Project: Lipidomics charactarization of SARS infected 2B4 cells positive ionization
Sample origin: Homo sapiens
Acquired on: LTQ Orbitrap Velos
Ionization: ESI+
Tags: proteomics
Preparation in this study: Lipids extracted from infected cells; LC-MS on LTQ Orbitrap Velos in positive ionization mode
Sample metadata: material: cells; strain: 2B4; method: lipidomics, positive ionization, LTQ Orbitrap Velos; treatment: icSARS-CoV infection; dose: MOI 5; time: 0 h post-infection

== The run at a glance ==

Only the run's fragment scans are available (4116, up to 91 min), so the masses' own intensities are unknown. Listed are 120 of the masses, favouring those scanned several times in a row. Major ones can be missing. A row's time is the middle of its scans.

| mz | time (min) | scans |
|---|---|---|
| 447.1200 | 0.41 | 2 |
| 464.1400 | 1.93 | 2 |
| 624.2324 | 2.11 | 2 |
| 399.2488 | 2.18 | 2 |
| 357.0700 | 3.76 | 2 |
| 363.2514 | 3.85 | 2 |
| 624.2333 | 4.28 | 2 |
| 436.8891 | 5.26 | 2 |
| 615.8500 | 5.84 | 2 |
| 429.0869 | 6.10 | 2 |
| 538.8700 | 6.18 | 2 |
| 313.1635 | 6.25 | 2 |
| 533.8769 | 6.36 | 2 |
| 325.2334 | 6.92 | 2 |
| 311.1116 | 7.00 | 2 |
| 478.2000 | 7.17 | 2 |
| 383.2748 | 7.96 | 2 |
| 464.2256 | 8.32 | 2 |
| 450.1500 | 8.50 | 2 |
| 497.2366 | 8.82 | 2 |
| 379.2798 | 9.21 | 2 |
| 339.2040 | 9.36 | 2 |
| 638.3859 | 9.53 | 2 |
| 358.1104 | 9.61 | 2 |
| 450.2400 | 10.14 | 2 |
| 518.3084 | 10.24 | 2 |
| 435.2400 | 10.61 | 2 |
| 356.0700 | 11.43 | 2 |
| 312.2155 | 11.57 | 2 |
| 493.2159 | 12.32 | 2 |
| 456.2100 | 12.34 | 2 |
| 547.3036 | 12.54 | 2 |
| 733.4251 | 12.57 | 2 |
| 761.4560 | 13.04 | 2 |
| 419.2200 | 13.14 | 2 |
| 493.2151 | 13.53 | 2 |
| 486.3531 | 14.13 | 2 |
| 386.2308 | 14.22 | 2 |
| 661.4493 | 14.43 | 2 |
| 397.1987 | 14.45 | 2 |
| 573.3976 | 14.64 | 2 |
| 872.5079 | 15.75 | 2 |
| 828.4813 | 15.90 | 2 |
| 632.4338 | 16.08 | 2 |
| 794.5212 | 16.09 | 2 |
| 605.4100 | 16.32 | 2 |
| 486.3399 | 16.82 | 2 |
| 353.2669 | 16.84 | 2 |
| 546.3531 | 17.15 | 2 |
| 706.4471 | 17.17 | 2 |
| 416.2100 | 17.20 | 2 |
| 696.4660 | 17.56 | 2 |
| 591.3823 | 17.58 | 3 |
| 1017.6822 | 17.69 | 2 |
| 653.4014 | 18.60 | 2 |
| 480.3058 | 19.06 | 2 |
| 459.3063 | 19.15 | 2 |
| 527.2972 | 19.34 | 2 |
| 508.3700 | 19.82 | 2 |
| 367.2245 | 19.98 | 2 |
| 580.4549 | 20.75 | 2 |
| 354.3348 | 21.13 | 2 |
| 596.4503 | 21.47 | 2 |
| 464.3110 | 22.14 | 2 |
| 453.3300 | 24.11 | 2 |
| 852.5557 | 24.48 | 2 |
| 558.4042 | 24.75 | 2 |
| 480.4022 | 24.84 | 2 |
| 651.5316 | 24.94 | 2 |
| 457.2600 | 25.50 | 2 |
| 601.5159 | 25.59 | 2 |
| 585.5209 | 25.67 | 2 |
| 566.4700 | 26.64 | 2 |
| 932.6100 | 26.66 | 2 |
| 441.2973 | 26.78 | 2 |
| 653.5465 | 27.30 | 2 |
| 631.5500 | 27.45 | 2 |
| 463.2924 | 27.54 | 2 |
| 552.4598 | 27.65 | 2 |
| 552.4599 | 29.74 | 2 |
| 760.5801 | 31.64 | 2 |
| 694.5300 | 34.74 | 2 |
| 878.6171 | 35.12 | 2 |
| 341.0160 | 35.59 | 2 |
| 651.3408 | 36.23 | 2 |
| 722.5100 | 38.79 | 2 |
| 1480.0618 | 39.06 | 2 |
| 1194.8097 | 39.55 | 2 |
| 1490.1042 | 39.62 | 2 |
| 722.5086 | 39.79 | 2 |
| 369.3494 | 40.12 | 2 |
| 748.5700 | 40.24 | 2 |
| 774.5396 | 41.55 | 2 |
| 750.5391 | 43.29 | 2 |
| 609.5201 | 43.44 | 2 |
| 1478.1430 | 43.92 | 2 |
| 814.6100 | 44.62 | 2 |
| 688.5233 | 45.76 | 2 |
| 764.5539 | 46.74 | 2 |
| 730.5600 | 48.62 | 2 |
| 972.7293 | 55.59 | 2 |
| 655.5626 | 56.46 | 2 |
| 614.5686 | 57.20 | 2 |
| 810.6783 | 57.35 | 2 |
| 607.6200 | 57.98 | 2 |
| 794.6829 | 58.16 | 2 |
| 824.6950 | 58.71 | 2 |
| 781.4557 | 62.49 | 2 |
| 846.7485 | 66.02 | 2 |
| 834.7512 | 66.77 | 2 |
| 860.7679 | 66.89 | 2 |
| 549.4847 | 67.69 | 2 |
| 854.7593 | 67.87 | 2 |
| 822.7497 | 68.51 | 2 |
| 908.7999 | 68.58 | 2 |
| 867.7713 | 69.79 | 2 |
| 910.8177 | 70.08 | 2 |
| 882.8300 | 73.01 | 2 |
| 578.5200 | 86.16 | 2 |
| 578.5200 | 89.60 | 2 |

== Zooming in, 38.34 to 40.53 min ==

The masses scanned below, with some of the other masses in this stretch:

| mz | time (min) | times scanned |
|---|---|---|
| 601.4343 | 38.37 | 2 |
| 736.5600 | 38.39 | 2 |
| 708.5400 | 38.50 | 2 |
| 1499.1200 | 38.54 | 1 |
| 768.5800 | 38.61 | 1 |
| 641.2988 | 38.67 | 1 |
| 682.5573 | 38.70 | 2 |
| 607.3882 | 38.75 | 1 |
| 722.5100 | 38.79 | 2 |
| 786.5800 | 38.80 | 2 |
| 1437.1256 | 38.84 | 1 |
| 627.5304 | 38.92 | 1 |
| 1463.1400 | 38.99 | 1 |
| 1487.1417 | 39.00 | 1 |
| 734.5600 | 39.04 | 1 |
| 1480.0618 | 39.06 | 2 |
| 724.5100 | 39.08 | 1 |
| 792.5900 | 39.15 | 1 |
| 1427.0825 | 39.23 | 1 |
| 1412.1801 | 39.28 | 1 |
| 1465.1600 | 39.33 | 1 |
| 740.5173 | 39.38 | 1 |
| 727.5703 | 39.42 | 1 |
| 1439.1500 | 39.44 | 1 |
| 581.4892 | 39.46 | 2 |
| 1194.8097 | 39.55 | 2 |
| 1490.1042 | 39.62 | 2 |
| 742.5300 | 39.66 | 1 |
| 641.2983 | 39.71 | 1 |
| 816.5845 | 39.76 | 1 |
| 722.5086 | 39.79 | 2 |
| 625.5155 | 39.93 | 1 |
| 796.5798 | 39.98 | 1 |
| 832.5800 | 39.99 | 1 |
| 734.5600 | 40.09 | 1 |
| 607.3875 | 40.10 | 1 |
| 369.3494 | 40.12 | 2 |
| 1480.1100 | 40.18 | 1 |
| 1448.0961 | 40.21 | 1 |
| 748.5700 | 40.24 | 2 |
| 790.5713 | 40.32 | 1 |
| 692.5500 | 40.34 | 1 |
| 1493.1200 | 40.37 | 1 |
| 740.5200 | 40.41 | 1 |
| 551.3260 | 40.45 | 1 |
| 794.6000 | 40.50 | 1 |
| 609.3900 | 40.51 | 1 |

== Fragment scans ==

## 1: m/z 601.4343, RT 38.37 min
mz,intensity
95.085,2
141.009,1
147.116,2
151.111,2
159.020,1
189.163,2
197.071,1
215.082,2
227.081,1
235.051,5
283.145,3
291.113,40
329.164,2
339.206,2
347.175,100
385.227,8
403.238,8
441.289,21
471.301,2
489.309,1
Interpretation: Tentative formulas, best first: C37H62O4P+ 0.20.

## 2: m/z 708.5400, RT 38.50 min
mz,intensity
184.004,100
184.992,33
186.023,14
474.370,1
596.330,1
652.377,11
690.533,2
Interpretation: Tentative formulas, best first: C38H80NO6P2+ 0.30.

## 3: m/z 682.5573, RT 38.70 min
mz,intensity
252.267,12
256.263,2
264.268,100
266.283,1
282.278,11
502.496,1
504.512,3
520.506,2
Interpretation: Probably HexCer 34:1;O2, C40H77NO8, as [M+H-H2O]+. Estimated probability 0.81.
Assigned peaks:
m/z 282.278 C18H36NO+
m/z 264.268 C18H34N+
m/z 252.267 C17H34N+

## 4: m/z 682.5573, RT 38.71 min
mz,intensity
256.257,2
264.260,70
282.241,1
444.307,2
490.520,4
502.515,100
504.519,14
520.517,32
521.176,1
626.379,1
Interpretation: Reads as inorganic or metal-containing ion. This scan alone may not settle the call. Estimated probability 0.78.

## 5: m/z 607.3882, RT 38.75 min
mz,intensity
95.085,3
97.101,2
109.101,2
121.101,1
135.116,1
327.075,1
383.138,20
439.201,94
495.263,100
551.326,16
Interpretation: C38H56O4P+; most likely C38H55O4P as [M+H]+. No structure assigned. Estimated probability 0.88.
Candidates for C38H55O4P [M+H]+, with the chance of each:
CC(C)(C)c1ccc(OP(=O)(Oc2ccc(C(C)(C)C)cc2C(C)(C)C)Oc2ccc(C(C)(C)C)cc2C(C)(C)C)cc1 (in silico), p=16%
(2-tert-butylphenyl) bis(2,4-ditert-butylphenyl) phosphate, CC(C)(C)c1ccc(OP(=O)(Oc2ccccc2C(C)(C)C)Oc2ccc(C(C)(C)C)cc2C(C)(C)C)c(C(C)(C)C)c1, p=4%
something else, p=80%
Assigned peaks:
m/z 551.326 C34H48O4P+
m/z 495.263 C30H40O4P+
m/z 439.201 C26H32O4P+
m/z 383.138 C22H24O4P+

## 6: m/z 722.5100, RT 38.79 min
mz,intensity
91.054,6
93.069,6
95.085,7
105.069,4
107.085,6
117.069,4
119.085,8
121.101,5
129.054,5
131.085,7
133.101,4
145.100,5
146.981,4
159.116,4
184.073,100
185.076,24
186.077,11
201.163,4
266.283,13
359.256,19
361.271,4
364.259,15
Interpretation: Composition C41H73NO7P+; not identified further. Estimated probability 1.00.
Assigned peaks:
m/z 364.259 C18H39NO4P+
m/z 359.256 C23H35O3+
m/z 266.283 C18H36N+
m/z 184.073 C5H15NO4P+
m/z 159.116 C12H15+
m/z 145.100 C11H13+
m/z 133.101 C10H13+
m/z 131.085 C10H11+
m/z 129.054 C6H9O3+
m/z 121.101 C9H13+
m/z 119.085 C9H11+
m/z 107.085 C8H11+
m/z 95.085 C7H11+
m/z 93.069 C7H9+
m/z 91.054 C7H7+

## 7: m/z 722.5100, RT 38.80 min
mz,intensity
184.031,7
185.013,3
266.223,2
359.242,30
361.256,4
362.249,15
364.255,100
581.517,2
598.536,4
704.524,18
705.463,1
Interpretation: Best ion formula, uncertain: C41H73NO7P+.

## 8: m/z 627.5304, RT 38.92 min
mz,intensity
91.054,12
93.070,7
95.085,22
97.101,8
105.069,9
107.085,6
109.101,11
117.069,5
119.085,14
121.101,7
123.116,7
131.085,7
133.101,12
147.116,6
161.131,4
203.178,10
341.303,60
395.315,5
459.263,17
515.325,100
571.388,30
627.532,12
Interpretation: Best ion formula, uncertain: C41H71O4+.

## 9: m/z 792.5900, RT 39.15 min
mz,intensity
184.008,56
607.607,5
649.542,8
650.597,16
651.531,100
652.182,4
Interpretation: Best ion formula, uncertain: C46H83NO7P+. This scan alone may not settle the call. Estimated probability 0.76.

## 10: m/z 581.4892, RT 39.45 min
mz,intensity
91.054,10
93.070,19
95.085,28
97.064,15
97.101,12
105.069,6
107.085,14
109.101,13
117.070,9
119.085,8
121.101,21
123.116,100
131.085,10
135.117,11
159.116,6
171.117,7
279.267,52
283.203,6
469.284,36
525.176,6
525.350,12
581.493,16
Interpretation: Best ion formula, uncertain: C39H65O3+.
Assigned peaks:
m/z 581.493 C39H65O3+ precursor
m/z 283.203 C20H27O+
m/z 279.267 C19H35O+
m/z 171.117 C13H15+
m/z 159.116 C12H15+
m/z 135.117 C10H15+
m/z 131.085 C10H11+
m/z 123.116 C9H15+
m/z 121.101 C9H13+
m/z 119.085 C9H11+
m/z 117.070 C9H9+
m/z 109.101 C8H13+
m/z 107.085 C8H11+
m/z 105.069 C8H9+
m/z 97.101 C7H13+
m/z 97.064 C6H9O+
m/z 95.085 C7H11+
m/z 93.070 C7H9+
m/z 91.054 C7H7+

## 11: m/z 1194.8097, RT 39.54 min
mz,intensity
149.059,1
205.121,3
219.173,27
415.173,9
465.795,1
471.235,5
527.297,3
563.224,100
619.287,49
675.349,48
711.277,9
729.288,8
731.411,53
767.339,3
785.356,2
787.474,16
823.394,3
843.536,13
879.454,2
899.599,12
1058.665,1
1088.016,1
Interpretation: Best ion formula, uncertain: C73H112NO12+. Estimated probability 0.35.
Assigned peaks:
m/z 899.599 C56H83O9+
m/z 843.536 C52H75O9+
m/z 787.474 C48H67O9+
m/z 731.411 C44H59O9+
m/z 729.288 C41H45O12+
m/z 675.349 C40H51O9+
m/z 471.235 C27H35O7+
m/z 415.173 C23H27O7+
m/z 219.173 C15H23O+

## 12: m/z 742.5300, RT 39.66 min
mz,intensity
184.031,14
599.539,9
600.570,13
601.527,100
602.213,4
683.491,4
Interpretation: Best ion formula, uncertain: C39H78NNaO8P+. This scan alone may not settle the call. Estimated probability 0.72.
Assigned peaks:
m/z 601.527 C36H74O4P+

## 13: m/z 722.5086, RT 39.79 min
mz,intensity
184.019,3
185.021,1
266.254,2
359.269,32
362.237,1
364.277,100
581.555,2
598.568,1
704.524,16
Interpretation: Composition C41H73NO7P+; not identified further. This scan alone may not settle the call. Estimated probability 0.96.
Assigned peaks:
m/z 359.269 C20H40O3P+

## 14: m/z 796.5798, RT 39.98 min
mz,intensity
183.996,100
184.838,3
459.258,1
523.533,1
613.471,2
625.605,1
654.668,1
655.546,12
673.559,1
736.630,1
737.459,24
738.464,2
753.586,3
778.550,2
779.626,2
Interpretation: Best ion formula, uncertain: C45H83NO8P+.

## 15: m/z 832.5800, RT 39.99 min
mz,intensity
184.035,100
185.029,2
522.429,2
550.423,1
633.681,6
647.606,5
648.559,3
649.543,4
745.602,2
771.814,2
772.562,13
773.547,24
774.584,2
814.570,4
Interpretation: A weak lead: PC 38:4, C46H84NO8P, [M+Na]+. Another ion of the same compound would help confirm this. Estimated probability 0.64.
Assigned peaks:
m/z 814.570 C46H82NNaO7P+
m/z 773.547 C46H78O7P+
m/z 772.562 C46H79NO6P+
m/z 647.606 C44H80NaO+
m/z 184.035 C8H8O5+•

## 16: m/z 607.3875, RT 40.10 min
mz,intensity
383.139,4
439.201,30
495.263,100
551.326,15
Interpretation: C38H56O4P+; most likely C38H55O4P as [M+H]+. No structure assigned. Estimated probability 0.88.
Candidates for C38H55O4P [M+H]+, with the chance of each:
CC(C)(C)c1ccc(OP(=O)(Oc2ccc(C(C)(C)C)cc2C(C)(C)C)Oc2ccc(C(C)(C)C)cc2C(C)(C)C)cc1 (in silico), p=16%
(2-tert-butylphenyl) bis(2,4-ditert-butylphenyl) phosphate, CC(C)(C)c1ccc(OP(=O)(Oc2ccccc2C(C)(C)C)Oc2ccc(C(C)(C)C)cc2C(C)(C)C)c(C(C)(C)C)c1, p=4%
something else, p=80%
Assigned peaks:
m/z 551.326 C34H48O4P+
m/z 495.263 C30H40O4P+
m/z 439.201 C26H32O4P+
m/z 383.139 C22H24O4P+

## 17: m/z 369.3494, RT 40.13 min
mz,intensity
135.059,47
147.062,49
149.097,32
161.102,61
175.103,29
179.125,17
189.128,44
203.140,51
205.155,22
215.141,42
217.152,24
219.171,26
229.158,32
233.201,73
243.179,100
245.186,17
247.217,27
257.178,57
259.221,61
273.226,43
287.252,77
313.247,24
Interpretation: Composition C27H45+; not identified further. This scan alone may not settle the call. Much of the strong signal is not assigned to this ion.

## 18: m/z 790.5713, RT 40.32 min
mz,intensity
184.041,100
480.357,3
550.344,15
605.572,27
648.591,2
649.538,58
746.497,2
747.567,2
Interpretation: Best ion formula, uncertain: C46H81NO7P+. This scan alone may not settle the call.

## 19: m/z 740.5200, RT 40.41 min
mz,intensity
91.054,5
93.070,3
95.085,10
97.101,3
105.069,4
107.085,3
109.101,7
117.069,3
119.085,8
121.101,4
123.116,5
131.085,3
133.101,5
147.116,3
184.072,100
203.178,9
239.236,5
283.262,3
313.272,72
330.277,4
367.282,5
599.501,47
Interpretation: Composition C41H75NO8P+; not identified further. Estimated probability 1.00.
Assigned peaks:
m/z 599.501 C39H67O4+
m/z 367.282 C22H39O4+
m/z 330.277 C22H36NO+
m/z 313.272 C19H37O3+
m/z 239.236 C16H31O+
m/z 203.178 C15H23+
m/z 184.072 C5H15NO4P+
m/z 133.101 C10H13+
m/z 123.116 C9H15+
m/z 121.101 C9H13+
m/z 119.085 C9H11+
m/z 109.101 C8H13+
m/z 95.085 C7H11+
m/z 91.054 C7H7+

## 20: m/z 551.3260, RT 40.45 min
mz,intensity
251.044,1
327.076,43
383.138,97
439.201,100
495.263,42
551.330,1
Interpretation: [M+H]+ of C34H47O4P; a weak lead is bis(2,4-ditert-butylphenyl) phenyl phosphate, CC(C)(C)c1ccc(OP(=O)(Oc2ccccc2)Oc2ccc(C(C)(C)C)cc2C(C)(C)C)c(C(C)(C)C)c1 or something close to it. Estimated probability 0.52. Class: Organic phosphoric acids and derivatives.
Candidates for C34H47O4P [M+H]+, with the chance of each:
bis(2,4-ditert-butylphenyl) phenyl phosphate, CC(C)(C)c1ccc(OP(=O)(Oc2ccccc2)Oc2ccc(C(C)(C)C)cc2C(C)(C)C)c(C(C)(C)C)c1, p=34%
something else, p=66%
Assigned peaks:
m/z 551.330 C34H48O4P+ precursor
m/z 495.263 C30H40O4P+
m/z 439.201 C26H32O4P+
m/z 383.138 C22H24O4P+
m/z 327.076 C18H16O4P+

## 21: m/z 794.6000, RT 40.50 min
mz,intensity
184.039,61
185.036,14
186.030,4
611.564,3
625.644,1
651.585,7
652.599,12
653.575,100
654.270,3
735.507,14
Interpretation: C46H85NO7P+; most likely C46H84NO7P as [M+H]+. No structure assigned. This scan alone may not settle the call. Estimated probability 0.74.
Assigned peaks:
m/z 652.599 C44H78NO2+
m/z 185.036 C8H10O3P+
m/z 184.039 C11H6NO2+

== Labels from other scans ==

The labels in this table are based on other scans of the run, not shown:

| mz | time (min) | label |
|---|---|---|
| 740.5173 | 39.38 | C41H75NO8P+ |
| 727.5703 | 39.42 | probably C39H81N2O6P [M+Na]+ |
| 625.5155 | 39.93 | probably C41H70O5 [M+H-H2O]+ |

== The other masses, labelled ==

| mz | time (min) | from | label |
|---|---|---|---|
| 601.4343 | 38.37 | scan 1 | not assigned |
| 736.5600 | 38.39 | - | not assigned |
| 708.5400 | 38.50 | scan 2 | not assigned |
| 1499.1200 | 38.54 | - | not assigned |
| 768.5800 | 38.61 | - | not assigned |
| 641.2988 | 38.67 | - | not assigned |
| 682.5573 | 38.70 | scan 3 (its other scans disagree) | likely HexCer 34:1;O2, C40H77NO8 [M+H-H2O]+ |
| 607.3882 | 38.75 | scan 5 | probably C38H55O4P [M+H]+ |
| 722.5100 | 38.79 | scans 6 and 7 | C41H73NO7P+ |
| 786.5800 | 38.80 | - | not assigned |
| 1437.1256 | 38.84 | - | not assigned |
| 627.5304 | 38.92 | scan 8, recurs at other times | tentatively C41H71O4+ (perhaps background, or a peak's tail) |
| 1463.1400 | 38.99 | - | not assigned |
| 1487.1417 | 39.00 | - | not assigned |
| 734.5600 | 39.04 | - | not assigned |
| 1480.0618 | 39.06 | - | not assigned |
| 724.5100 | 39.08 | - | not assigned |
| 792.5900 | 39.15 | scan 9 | tentatively C46H83NO7P+ |
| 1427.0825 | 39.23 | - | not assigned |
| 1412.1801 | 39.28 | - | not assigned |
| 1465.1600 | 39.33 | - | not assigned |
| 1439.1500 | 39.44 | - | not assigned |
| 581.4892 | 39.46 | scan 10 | tentatively C39H65O3+ |
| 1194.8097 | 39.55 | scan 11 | tentatively C73H112NO12+ |
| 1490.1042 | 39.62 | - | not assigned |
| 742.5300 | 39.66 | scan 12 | tentatively C39H78NNaO8P+ |
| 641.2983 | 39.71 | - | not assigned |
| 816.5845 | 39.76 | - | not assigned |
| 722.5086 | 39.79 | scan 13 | probably C41H73NO7P+ |
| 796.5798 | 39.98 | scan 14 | tentatively C45H83NO8P+ |
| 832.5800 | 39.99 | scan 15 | tentatively PC 38:4, C46H84NO8P [M+Na]+ |
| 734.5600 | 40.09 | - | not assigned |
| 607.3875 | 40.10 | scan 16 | probably C38H55O4P [M+H]+ |
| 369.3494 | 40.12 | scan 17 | probably C27H45+ (the spectrum may be mixed) |
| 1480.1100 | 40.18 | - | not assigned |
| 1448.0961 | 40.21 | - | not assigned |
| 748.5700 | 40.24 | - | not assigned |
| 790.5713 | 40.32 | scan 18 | tentatively C46H81NO7P+ |
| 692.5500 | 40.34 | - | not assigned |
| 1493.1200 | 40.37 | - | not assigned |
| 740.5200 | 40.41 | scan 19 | C41H75NO8P+ |
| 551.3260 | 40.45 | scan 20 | tentatively bis(2,4-ditert-butylphenyl) phenyl phosphate or an isomer, C34H47O4P [M+H]+, usually a lab contaminant |
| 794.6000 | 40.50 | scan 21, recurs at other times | probably C46H84NO7P [M+H]+ (perhaps background, or a peak's tail) |
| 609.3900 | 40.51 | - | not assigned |